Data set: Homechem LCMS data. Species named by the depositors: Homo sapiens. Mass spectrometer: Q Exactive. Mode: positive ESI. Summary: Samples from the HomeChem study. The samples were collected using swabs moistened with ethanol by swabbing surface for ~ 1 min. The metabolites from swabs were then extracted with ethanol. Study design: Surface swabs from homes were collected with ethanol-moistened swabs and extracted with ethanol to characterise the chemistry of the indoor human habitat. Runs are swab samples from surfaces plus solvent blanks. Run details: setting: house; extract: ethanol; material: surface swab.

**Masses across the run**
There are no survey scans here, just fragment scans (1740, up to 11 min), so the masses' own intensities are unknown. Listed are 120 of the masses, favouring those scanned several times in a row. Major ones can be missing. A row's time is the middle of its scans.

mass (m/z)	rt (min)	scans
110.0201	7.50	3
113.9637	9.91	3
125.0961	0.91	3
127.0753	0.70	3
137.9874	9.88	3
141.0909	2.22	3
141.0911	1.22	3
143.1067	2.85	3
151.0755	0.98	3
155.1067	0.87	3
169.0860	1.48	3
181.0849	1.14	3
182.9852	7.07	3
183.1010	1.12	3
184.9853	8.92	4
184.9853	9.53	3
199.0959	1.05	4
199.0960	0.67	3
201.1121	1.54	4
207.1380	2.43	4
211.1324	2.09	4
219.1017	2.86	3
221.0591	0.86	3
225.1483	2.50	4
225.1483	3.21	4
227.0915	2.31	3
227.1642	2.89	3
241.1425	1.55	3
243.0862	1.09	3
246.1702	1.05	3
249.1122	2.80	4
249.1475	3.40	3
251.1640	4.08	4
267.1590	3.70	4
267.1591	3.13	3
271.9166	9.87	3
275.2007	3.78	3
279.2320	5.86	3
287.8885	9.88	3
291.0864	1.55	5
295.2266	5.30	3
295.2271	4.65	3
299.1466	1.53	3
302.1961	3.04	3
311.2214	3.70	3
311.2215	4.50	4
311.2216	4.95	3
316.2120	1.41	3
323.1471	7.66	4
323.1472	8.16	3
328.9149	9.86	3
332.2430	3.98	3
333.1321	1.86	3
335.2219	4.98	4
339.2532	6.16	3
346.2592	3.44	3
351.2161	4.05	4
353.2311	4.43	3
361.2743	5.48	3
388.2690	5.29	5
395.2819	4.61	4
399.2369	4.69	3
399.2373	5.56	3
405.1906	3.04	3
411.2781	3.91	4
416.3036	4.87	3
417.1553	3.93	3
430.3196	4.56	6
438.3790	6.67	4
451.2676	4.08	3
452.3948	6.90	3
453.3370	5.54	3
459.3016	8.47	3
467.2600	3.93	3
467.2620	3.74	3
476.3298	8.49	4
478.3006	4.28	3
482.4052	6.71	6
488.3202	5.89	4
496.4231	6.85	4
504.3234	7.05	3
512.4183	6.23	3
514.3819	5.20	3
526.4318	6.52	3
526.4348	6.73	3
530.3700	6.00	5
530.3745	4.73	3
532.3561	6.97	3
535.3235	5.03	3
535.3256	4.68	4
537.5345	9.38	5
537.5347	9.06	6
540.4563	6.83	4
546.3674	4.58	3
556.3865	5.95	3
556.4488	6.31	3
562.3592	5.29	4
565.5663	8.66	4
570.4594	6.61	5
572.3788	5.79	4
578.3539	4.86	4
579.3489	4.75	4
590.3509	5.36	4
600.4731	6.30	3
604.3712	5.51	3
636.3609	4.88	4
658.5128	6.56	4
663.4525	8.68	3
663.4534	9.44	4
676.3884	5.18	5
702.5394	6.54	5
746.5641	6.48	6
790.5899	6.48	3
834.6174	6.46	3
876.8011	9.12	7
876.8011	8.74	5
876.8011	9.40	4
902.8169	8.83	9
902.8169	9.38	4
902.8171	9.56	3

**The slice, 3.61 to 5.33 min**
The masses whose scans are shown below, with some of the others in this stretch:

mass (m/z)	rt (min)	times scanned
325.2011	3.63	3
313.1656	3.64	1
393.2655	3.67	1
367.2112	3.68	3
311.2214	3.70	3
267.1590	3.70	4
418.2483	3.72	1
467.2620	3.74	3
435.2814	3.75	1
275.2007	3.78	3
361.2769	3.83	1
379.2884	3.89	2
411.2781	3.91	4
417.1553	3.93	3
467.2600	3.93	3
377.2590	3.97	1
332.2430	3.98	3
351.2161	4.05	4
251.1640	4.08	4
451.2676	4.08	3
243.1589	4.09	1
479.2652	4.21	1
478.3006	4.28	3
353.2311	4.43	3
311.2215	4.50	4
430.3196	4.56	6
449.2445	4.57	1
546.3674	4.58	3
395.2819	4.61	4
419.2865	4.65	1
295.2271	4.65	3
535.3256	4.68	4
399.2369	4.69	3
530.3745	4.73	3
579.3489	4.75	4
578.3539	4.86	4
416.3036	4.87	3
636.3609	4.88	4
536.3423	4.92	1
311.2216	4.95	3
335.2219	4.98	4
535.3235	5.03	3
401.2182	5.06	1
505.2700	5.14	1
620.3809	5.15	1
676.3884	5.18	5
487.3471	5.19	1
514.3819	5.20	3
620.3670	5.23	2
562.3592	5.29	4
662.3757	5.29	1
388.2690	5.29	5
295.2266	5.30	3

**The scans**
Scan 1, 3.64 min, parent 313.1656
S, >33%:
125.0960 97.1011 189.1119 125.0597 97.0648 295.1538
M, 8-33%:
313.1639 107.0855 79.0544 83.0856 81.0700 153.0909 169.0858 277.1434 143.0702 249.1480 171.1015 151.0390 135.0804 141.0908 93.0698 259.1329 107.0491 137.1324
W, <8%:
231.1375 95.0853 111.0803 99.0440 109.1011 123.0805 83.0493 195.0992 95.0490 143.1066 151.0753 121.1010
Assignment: Ion C16H25O6+, likely [M+H]+ of C16H24O6; structure open. (p = 0.84).
Annotated peaks: 313.1639 C16H25O6+ precursor; 295.1538 C16H23O5+ loss of H2O; 277.1434 C16H21O4+ loss of 2 H2O; 259.1329 C16H19O3+ loss of 3 H2O; 249.1480 C15H21O3+ loss of CH2O2 + H2O; 231.1375 C15H19O2+; 189.1119 C9H17O4+ loss of C7H8O2; 171.1015 C9H15O3+ loss of C7H10O3; 169.0858 C9H13O3+ loss of C7H12O3; 153.0909 C9H13O2+ loss of C7H12O4; 151.0753 C9H11O2+ loss of C7H14O4; 151.0390 C8H7O3+ loss of C8H18O3; 143.1066 C8H15O2+ loss of C8H10O4; 143.0702 C7H11O3+ loss of C9H14O3; 141.0908 C8H13O2+ loss of C8H12O4; 137.1324 C10H17+ loss of C6H8O6; 125.0597 C7H9O2+ loss of C9H16O4; 111.0803 C7H11O+; 109.1011 C8H13+; 107.0855 C8H11+; 107.0491 C7H7O+; 99.0440 C5H7O2+; 97.1011 C7H13+; 97.0648 C6H9O+; 95.0853 C7H11+; 95.0490 C6H7O+; 93.0698 C7H9+; 83.0856 C6H11+; 83.0493 C5H7O+; 81.0700 C6H9+; 79.0544 C6H7+

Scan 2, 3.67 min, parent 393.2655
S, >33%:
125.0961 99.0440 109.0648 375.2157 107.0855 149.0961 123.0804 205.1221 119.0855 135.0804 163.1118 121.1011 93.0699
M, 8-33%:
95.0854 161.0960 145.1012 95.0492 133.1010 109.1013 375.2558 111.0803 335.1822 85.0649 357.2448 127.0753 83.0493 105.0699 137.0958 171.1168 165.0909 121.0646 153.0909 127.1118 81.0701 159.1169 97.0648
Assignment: Tentative composition C23H37O5+. A better scan would help confirm this. (p = 0.72).
Annotated peaks: 205.1221 C13H17O2+ loss of C10H20O3; 171.1168 C13H15+; 165.0909 C10H13O2+; 163.1118 C11H15O+; 161.0960 C11H13O+; 159.1169 C12H15+; 153.0909 C9H13O2+; 149.0961 C10H13O+; 145.1012 C11H13+; 137.0958 C9H13O+; 133.1010 C10H13+; 127.1118 C8H15O+; 127.0753 C7H11O2+; 121.0646 C8H9O+; 119.0855 C9H11+; 111.0803 C7H11O+; 109.1013 C8H13+; 109.0648 C7H9O+; 107.0855 C8H11+; 105.0699 C8H9+; 99.0440 C5H7O2+; 97.0648 C6H9O+; 95.0854 C7H11+; 95.0492 C6H7O+; 93.0699 C7H9+; 85.0649 C5H9O+; 83.0493 C5H7O+; 81.0701 C6H9+

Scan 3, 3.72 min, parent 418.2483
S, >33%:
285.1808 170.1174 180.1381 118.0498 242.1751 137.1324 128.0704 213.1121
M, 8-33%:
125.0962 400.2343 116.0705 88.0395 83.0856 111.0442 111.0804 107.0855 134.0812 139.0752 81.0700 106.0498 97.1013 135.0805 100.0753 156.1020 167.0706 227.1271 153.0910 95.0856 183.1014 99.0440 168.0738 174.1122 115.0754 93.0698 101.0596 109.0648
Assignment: By mass alone: 170.1174 C9H16NO2+, 167.0706 C9H11O3+, 156.1020 C8H14NO2+, 137.1324 C10H17+, 134.0812 C5H12NO3+, 128.0704 C6H10NO2+, 118.0498 C4H8NO3+, 116.0705 C5H10NO2+, 115.0754 C6H11O2+, 111.0804 C7H11O+, 111.0442 C6H7O2+, 109.0648 C7H9O+, 107.0855 C8H11+, 106.0498 C3H8NO3+, 101.0596 C5H9O2+, 100.0753 C5H10NO+, 99.0440 C5H7O2+, 97.1013 C7H13+, 95.0856 C7H11+, 93.0698 C7H9+, 88.0395 C3H6NO2+, 83.0856 C6H11+, 81.0700 C6H9+.

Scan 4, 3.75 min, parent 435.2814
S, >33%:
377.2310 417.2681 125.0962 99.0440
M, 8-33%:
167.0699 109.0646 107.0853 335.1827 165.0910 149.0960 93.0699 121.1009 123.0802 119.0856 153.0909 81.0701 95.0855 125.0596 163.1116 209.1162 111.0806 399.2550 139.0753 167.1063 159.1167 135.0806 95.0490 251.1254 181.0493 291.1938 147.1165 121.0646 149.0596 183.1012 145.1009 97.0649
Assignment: By mass alone: 163.1116 C11H15O+, 159.1167 C12H15+, 149.0960 C10H13O+, 147.1165 C11H15+, 145.1009 C11H13+, 125.0596 C7H9O2+, 121.0646 C8H9O+, 119.0856 C9H11+, 111.0806 C7H11O+, 109.0646 C7H9O+, 107.0853 C8H11+, 99.0440 C5H7O2+, 97.0649 C6H9O+, 95.0855 C7H11+, 95.0490 C6H7O+, 93.0699 C7H9+, 81.0701 C6H9+.

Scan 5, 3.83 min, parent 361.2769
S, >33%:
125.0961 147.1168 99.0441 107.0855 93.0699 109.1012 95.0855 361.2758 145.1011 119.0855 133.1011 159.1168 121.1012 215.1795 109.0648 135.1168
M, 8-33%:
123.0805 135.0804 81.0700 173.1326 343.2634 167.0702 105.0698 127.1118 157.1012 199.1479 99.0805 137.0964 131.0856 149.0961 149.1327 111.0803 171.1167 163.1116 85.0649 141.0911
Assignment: Formula candidates: C20H41O3S+ 0.60. Top candidate: [M+H]+ of C20H40O3S. Under C20H41O3S+: assigned product ions: 173.1326 C13H17+, 163.1116 C11H15O+, 159.1168 C12H15+, 149.1327 C11H17+, 149.0961 C10H13O+, 147.1168 C11H15+, 145.1011 C11H13+, 141.0911 C8H13O2+, 137.0964 C9H13O+, 135.1168 C10H15+, 133.1011 C10H13+, 131.0856 C10H11+, 127.1118 C8H15O+, 119.0855 C9H11+, 111.0803 C7H11O+, 109.1012 C8H13+, 109.0648 C7H9O+, 107.0855 C8H11+, 105.0698 C8H9+, 99.0805 C6H11O+, 99.0441 C5H7O2+, 95.0855 C7H11+, 93.0699 C7H9+, 85.0649 C5H9O+, 81.0700 C6H9+.

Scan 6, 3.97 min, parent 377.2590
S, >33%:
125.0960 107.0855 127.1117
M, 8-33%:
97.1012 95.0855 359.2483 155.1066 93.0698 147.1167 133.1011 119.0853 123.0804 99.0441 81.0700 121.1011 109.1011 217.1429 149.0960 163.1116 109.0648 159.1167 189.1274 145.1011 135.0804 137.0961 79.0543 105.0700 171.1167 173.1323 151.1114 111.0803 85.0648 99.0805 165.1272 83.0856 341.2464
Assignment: Formula candidates: C25H33N2O+ 0.88. Top candidate: [M+H]+ of C25H32N2O. Under C25H33N2O+: peaks explained: 359.2483 C25H31N2+, 189.1274 C13H17O+, 173.1323 C13H17+, 171.1167 C13H15+, 165.1272 C11H17O+, 163.1116 C11H15O+, 159.1167 C12H15+, 151.1114 C10H15O+, 149.0960 C10H13O+, 147.1167 C11H15+, 145.1011 C11H13+, 137.0961 C9H13O+, 133.1011 C10H13+, 127.1117 C8H15O+, 119.0853 C9H11+, 111.0803 C7H11O+, 109.1011 C8H13+, 109.0648 C7H9O+, 107.0855 C8H11+, 105.0700 C8H9+, 99.0805 C6H11O+, 97.1012 C7H13+, 95.0855 C7H11+, 93.0698 C7H9+, 85.0648 C5H9O+, 83.0856 C6H11+, 81.0700 C6H9+, 79.0543 C6H7+. Mass differences fit H2O to 359.2483.

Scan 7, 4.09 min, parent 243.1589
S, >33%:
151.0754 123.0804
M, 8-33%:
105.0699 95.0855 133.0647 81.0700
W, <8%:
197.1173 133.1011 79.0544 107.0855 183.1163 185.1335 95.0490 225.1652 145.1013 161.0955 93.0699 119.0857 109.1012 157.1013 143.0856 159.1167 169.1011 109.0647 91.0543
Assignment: Ion C13H23O4+, likely [M+H]+ of C13H22O4; structure open. (p = 0.93).
Annotated peaks: 197.1173 C11H17O3+ loss of C2H6O; 133.1011 C10H13+; 133.0647 C9H9O+; 105.0699 C8H9+; 95.0855 C7H11+ loss of C6H12O4; 81.0700 C6H9+ loss of C7H14O4; 79.0544 C6H7+ loss of C7H16O4

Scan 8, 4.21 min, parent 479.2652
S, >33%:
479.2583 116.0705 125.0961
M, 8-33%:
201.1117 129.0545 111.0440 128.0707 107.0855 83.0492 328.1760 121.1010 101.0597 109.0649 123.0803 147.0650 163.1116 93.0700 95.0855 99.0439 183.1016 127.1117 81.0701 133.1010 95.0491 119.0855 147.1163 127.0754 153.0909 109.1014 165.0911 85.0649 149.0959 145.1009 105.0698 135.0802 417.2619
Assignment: Formula candidates: C27H35N4O4+ 0.22. By mass alone: 163.1116 C11H15O+, 149.0959 C10H13O+, 147.1163 C11H15+, 145.1009 C11H13+, 133.1010 C10H13+, 129.0545 C6H9O3+, 128.0707 C6H10NO2+, 127.1117 C8H15O+, 127.0754 C7H11O2+, 119.0855 C9H11+, 116.0705 C5H10NO2+, 111.0440 C6H7O2+, 109.1014 C8H13+, 109.0649 C7H9O+, 107.0855 C8H11+, 105.0698 C8H9+, 101.0597 C5H9O2+, 99.0439 C5H7O2+, 95.0855 C7H11+, 95.0491 C6H7O+, 93.0700 C7H9+, 85.0649 C5H9O+, 83.0492 C5H7O+, 81.0701 C6H9+.

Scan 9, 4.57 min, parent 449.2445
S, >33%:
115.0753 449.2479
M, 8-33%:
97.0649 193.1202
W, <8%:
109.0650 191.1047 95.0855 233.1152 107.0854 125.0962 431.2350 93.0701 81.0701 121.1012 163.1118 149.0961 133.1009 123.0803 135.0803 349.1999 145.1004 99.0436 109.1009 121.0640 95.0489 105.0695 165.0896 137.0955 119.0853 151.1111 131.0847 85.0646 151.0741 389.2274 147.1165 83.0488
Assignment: Formula candidates: C22H38N2NaO4S+ 0.27. By mass alone: 163.1118 C11H15O+, 149.0961 C10H13O+, 133.1009 C10H13+, 115.0753 C6H11O2+, 109.0650 C7H9O+, 107.0854 C8H11+, 97.0649 C6H9O+, 95.0855 C7H11+, 93.0701 C7H9+, 81.0701 C6H9+.

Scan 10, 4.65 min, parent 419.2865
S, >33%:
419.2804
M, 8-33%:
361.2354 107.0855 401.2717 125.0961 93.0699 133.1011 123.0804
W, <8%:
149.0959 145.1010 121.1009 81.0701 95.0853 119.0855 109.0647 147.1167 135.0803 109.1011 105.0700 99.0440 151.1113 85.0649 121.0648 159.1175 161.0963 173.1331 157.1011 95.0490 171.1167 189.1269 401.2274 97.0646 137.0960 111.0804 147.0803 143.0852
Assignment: By mass alone: 173.1331 C13H17+, 171.1167 C13H15+, 157.1011 C12H13+, 149.0959 C10H13O+, 147.1167 C11H15+, 145.1010 C11H13+, 143.0852 C11H11+, 137.0960 C9H13O+, 133.1011 C10H13+, 121.0648 C8H9O+, 119.0855 C9H11+, 111.0804 C7H11O+, 109.1011 C8H13+, 109.0647 C7H9O+, 107.0855 C8H11+, 105.0700 C8H9+, 99.0440 C5H7O2+, 97.0646 C6H9O+, 95.0853 C7H11+, 95.0490 C6H7O+, 93.0699 C7H9+, 85.0649 C5H9O+, 81.0701 C6H9+.

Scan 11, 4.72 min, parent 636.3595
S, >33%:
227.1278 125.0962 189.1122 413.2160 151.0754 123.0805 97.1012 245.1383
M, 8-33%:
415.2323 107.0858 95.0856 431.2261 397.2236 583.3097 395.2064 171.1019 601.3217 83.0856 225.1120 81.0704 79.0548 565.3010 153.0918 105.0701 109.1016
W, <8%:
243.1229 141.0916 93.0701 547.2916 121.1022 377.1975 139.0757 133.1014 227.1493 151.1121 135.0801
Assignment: Tentative composition C30H54NO13+.
Annotated peaks: 601.3217 C30H49O12+ loss of H2O + NH3; 583.3097 C30H47O11+ loss of 2 H2O + NH3; 565.3010 C30H45O10+; 547.2916 C30H43O9+; 431.2261 C21H35O9+; 415.2323 C21H35O8+; 413.2160 C21H33O8+; 397.2236 C21H33O7+; 245.1383 C12H21O5+; 243.1229 C12H19O5+; 227.1278 C12H19O4+; 225.1120 C12H17O4+; 189.1122 C9H17O4+; 171.1019 C9H15O3+; 153.0918 C9H13O2+; 151.1121 C10H15O+; 151.0754 C9H11O2+; 141.0916 C8H13O2+; 139.0757 C8H11O2+; 133.1014 C10H13+; 109.1016 C8H13+; 107.0858 C8H11+; 105.0701 C8H9+; 97.1012 C7H13+; 95.0856 C7H11+; 93.0701 C7H9+; 83.0856 C6H11+; 81.0704 C6H9+; 79.0548 C6H7+

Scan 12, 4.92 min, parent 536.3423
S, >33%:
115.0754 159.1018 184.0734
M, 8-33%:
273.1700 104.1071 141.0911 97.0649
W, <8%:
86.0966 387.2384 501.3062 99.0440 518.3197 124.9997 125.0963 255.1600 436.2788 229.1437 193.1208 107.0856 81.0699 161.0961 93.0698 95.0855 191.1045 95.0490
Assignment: By mass alone: 159.1018 C8H15O3+, 141.0911 C8H13O2+, 115.0754 C6H11O2+, 104.1071 C5H14NO+, 97.0649 C6H9O+, 86.0966 C5H12N+.

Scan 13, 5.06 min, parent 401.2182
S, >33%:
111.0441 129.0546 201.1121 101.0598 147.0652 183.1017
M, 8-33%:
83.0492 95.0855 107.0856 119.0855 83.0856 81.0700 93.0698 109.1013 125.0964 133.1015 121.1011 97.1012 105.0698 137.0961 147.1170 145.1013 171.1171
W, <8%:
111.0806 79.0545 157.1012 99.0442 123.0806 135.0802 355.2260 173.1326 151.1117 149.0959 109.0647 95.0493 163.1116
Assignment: The ion at 201.1121 would be the monomer if this is a proton-bound dimer. Formula candidates: C21H29N4O4+ 0.56; C20H33O8+ 0.19. Top candidate: [M+H]+ of C21H28N4O4. Under C21H29N4O4+: fragment formulas: 201.1121 C10H17O4+, 183.1017 C10H15O3+, 173.1326 C13H17+, 171.1171 C13H15+, 163.1116 C11H15O+, 157.1012 C12H13+, 151.1117 C10H15O+, 149.0959 C10H13O+, 147.1170 C11H15+, 147.0652 C6H11O4+, 145.1013 C11H13+, 137.0961 C9H13O+, 133.1015 C10H13+, 129.0546 C6H9O3+, 119.0855 C9H11+, 111.0806 C7H11O+, 111.0441 C6H7O2+, 109.1013 C8H13+, 109.0647 C7H9O+, 107.0856 C8H11+, 105.0698 C8H9+, 101.0598 C5H9O2+, 99.0442 C5H7O2+, 97.1012 C7H13+, 95.0855 C7H11+, 95.0493 C6H7O+, 93.0698 C7H9+, 83.0856 C6H11+, 83.0492 C5H7O+, 81.0700 C6H9+, 79.0545 C6H7+.

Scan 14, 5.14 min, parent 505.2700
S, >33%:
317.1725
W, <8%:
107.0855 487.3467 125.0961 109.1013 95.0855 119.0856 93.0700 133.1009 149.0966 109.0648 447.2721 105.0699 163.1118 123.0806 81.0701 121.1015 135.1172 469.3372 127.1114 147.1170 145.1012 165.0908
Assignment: Formula candidates: C23H47KO7P+ 0.22. By mass alone: 107.0855 C8H11+.

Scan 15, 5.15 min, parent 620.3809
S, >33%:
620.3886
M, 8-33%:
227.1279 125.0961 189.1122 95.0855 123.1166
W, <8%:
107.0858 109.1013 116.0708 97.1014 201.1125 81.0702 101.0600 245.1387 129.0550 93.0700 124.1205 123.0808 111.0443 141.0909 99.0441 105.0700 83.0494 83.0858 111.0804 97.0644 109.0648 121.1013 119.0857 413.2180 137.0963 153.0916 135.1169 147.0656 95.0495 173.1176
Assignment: Formula candidates: C34H54NO9+ 0.28. By mass alone: 173.1176 C9H17O3+, 153.0916 C9H13O2+, 141.0909 C8H13O2+, 137.0963 C9H13O+, 135.1169 C10H15+, 129.0550 C6H9O3+, 123.1166 C9H15+, 119.0857 C9H11+, 116.0708 C5H10NO2+, 111.0804 C7H11O+, 111.0443 C6H7O2+, 109.1013 C8H13+, 109.0648 C7H9O+, 107.0858 C8H11+, 105.0700 C8H9+, 101.0600 C5H9O2+, 99.0441 C5H7O2+, 97.1014 C7H13+, 95.0855 C7H11+, 95.0495 C6H7O+, 93.0700 C7H9+, 83.0858 C6H11+, 83.0494 C5H7O+, 81.0702 C6H9+.

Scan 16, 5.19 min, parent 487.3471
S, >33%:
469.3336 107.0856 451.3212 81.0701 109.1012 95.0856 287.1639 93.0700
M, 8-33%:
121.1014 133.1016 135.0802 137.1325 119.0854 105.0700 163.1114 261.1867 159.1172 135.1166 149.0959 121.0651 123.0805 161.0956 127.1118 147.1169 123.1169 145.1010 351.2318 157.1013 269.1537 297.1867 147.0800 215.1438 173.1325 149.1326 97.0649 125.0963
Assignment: By mass alone: 173.1325 C13H17+, 163.1114 C11H15O+, 159.1172 C12H15+, 157.1013 C12H13+, 149.1326 C11H17+, 149.0959 C10H13O+, 147.1169 C11H15+, 145.1010 C11H13+, 137.1325 C10H17+, 135.1166 C10H15+, 133.1016 C10H13+, 127.1118 C8H15O+, 123.1169 C9H15+, 121.0651 C8H9O+, 119.0854 C9H11+, 109.1012 C8H13+, 107.0856 C8H11+, 105.0700 C8H9+, 97.0649 C6H9O+, 95.0856 C7H11+, 93.0700 C7H9+, 81.0701 C6H9+.

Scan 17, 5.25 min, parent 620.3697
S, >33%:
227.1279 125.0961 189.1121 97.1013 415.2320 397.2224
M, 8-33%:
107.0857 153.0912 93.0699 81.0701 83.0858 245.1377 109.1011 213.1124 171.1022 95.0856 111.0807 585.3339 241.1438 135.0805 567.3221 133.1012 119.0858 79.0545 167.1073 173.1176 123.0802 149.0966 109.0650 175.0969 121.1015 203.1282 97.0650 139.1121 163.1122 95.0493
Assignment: Mass differences fit H2O + NH3 to 585.3339. By mass alone: 173.1176 C9H17O3+, 171.1022 C9H15O3+, 163.1122 C11H15O+, 153.0912 C9H13O2+, 149.0966 C10H13O+, 139.1121 C9H15O+, 133.1012 C10H13+, 119.0858 C9H11+, 111.0807 C7H11O+, 109.1011 C8H13+, 109.0650 C7H9O+, 107.0857 C8H11+, 97.1013 C7H13+, 97.0650 C6H9O+, 95.0856 C7H11+, 95.0493 C6H7O+, 93.0699 C7H9+, 83.0858 C6H11+, 81.0701 C6H9+, 79.0545 C6H7+.

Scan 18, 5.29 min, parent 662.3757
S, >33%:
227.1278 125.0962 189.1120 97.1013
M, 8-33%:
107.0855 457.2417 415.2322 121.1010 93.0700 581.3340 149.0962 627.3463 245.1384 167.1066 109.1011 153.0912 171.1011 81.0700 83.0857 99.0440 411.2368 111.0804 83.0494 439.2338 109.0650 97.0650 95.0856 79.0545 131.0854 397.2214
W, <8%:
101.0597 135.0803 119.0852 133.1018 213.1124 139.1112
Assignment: Tentative composition C32H56NO13+. A better scan would help confirm this. (p = 0.63).
Annotated peaks: 581.3340 C31H49O10+; 457.2417 C23H37O9+; 439.2338 C23H35O8+; 415.2322 C21H35O8+; 411.2368 C22H35O7+; 397.2214 C21H33O7+; 245.1384 C12H21O5+; 227.1278 C12H19O4+; 213.1124 C11H17O4+; 189.1120 C9H17O4+; 171.1011 C9H15O3+; 167.1066 C10H15O2+; 153.0912 C9H13O2+; 149.0962 C10H13O+; 139.1112 C9H15O+; 133.1018 C10H13+; 131.0854 C10H11+; 119.0852 C9H11+; 111.0804 C7H11O+; 109.1011 C8H13+; 109.0650 C7H9O+; 107.0855 C8H11+; 101.0597 C5H9O2+; 99.0440 C5H7O2+; 97.1013 C7H13+; 97.0650 C6H9O+; 95.0856 C7H11+; 93.0700 C7H9+; 83.0857 C6H11+; 83.0494 C5H7O+; 81.0700 C6H9+; 79.0545 C6H7+

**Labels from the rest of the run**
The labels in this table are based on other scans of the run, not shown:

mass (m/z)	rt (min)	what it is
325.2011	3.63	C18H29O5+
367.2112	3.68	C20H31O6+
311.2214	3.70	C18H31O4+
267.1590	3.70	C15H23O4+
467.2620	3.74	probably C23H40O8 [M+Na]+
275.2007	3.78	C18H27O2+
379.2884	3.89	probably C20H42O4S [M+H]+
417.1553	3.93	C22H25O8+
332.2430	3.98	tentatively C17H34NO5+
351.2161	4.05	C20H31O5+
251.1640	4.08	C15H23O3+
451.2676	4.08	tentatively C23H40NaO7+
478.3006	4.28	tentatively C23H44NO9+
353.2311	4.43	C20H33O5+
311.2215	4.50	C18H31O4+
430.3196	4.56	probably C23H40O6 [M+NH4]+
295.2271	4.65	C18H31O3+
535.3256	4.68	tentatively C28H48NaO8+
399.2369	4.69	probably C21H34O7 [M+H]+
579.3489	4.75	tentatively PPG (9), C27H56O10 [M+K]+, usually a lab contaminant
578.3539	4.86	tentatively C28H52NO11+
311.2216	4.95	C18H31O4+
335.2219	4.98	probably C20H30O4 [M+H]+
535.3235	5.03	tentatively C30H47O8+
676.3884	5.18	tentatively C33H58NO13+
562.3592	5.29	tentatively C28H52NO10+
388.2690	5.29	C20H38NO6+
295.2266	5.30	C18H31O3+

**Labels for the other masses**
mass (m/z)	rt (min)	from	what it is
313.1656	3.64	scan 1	probably C16H24O6 [M+H]+
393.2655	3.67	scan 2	tentatively C23H37O5+
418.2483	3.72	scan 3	unknown
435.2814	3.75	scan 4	unknown
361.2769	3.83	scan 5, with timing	probably [M+H-H2O]+ of the molecule that gives 379.2884 (C20H42O4S)
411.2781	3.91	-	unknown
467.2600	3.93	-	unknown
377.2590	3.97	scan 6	unknown
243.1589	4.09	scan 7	probably C13H22O4 [M+H]+
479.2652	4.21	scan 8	unknown
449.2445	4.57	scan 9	unknown
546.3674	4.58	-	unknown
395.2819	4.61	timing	probably [M+H-H2O]+ of the molecule that gives 430.3196 (C23H40O6)
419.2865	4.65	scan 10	unknown
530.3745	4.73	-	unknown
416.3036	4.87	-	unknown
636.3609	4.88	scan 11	tentatively C30H54NO13+
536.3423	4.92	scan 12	unknown
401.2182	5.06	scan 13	unknown
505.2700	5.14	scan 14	unknown
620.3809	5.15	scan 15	unknown
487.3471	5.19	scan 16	unknown
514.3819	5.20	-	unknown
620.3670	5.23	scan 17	unknown
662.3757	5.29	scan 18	tentatively C32H56NO13+

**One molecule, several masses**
- At 3.89 min, 2 masses probably come from one molecule, C20H42O4S: 379.2884 [M+H]+ and 361.2769 [M+H-H2O]+.
- At 4.56 min, 2 masses probably come from one molecule, C23H40O6: 430.3196 [M+NH4]+ and 395.2819 [M+H-H2O]+.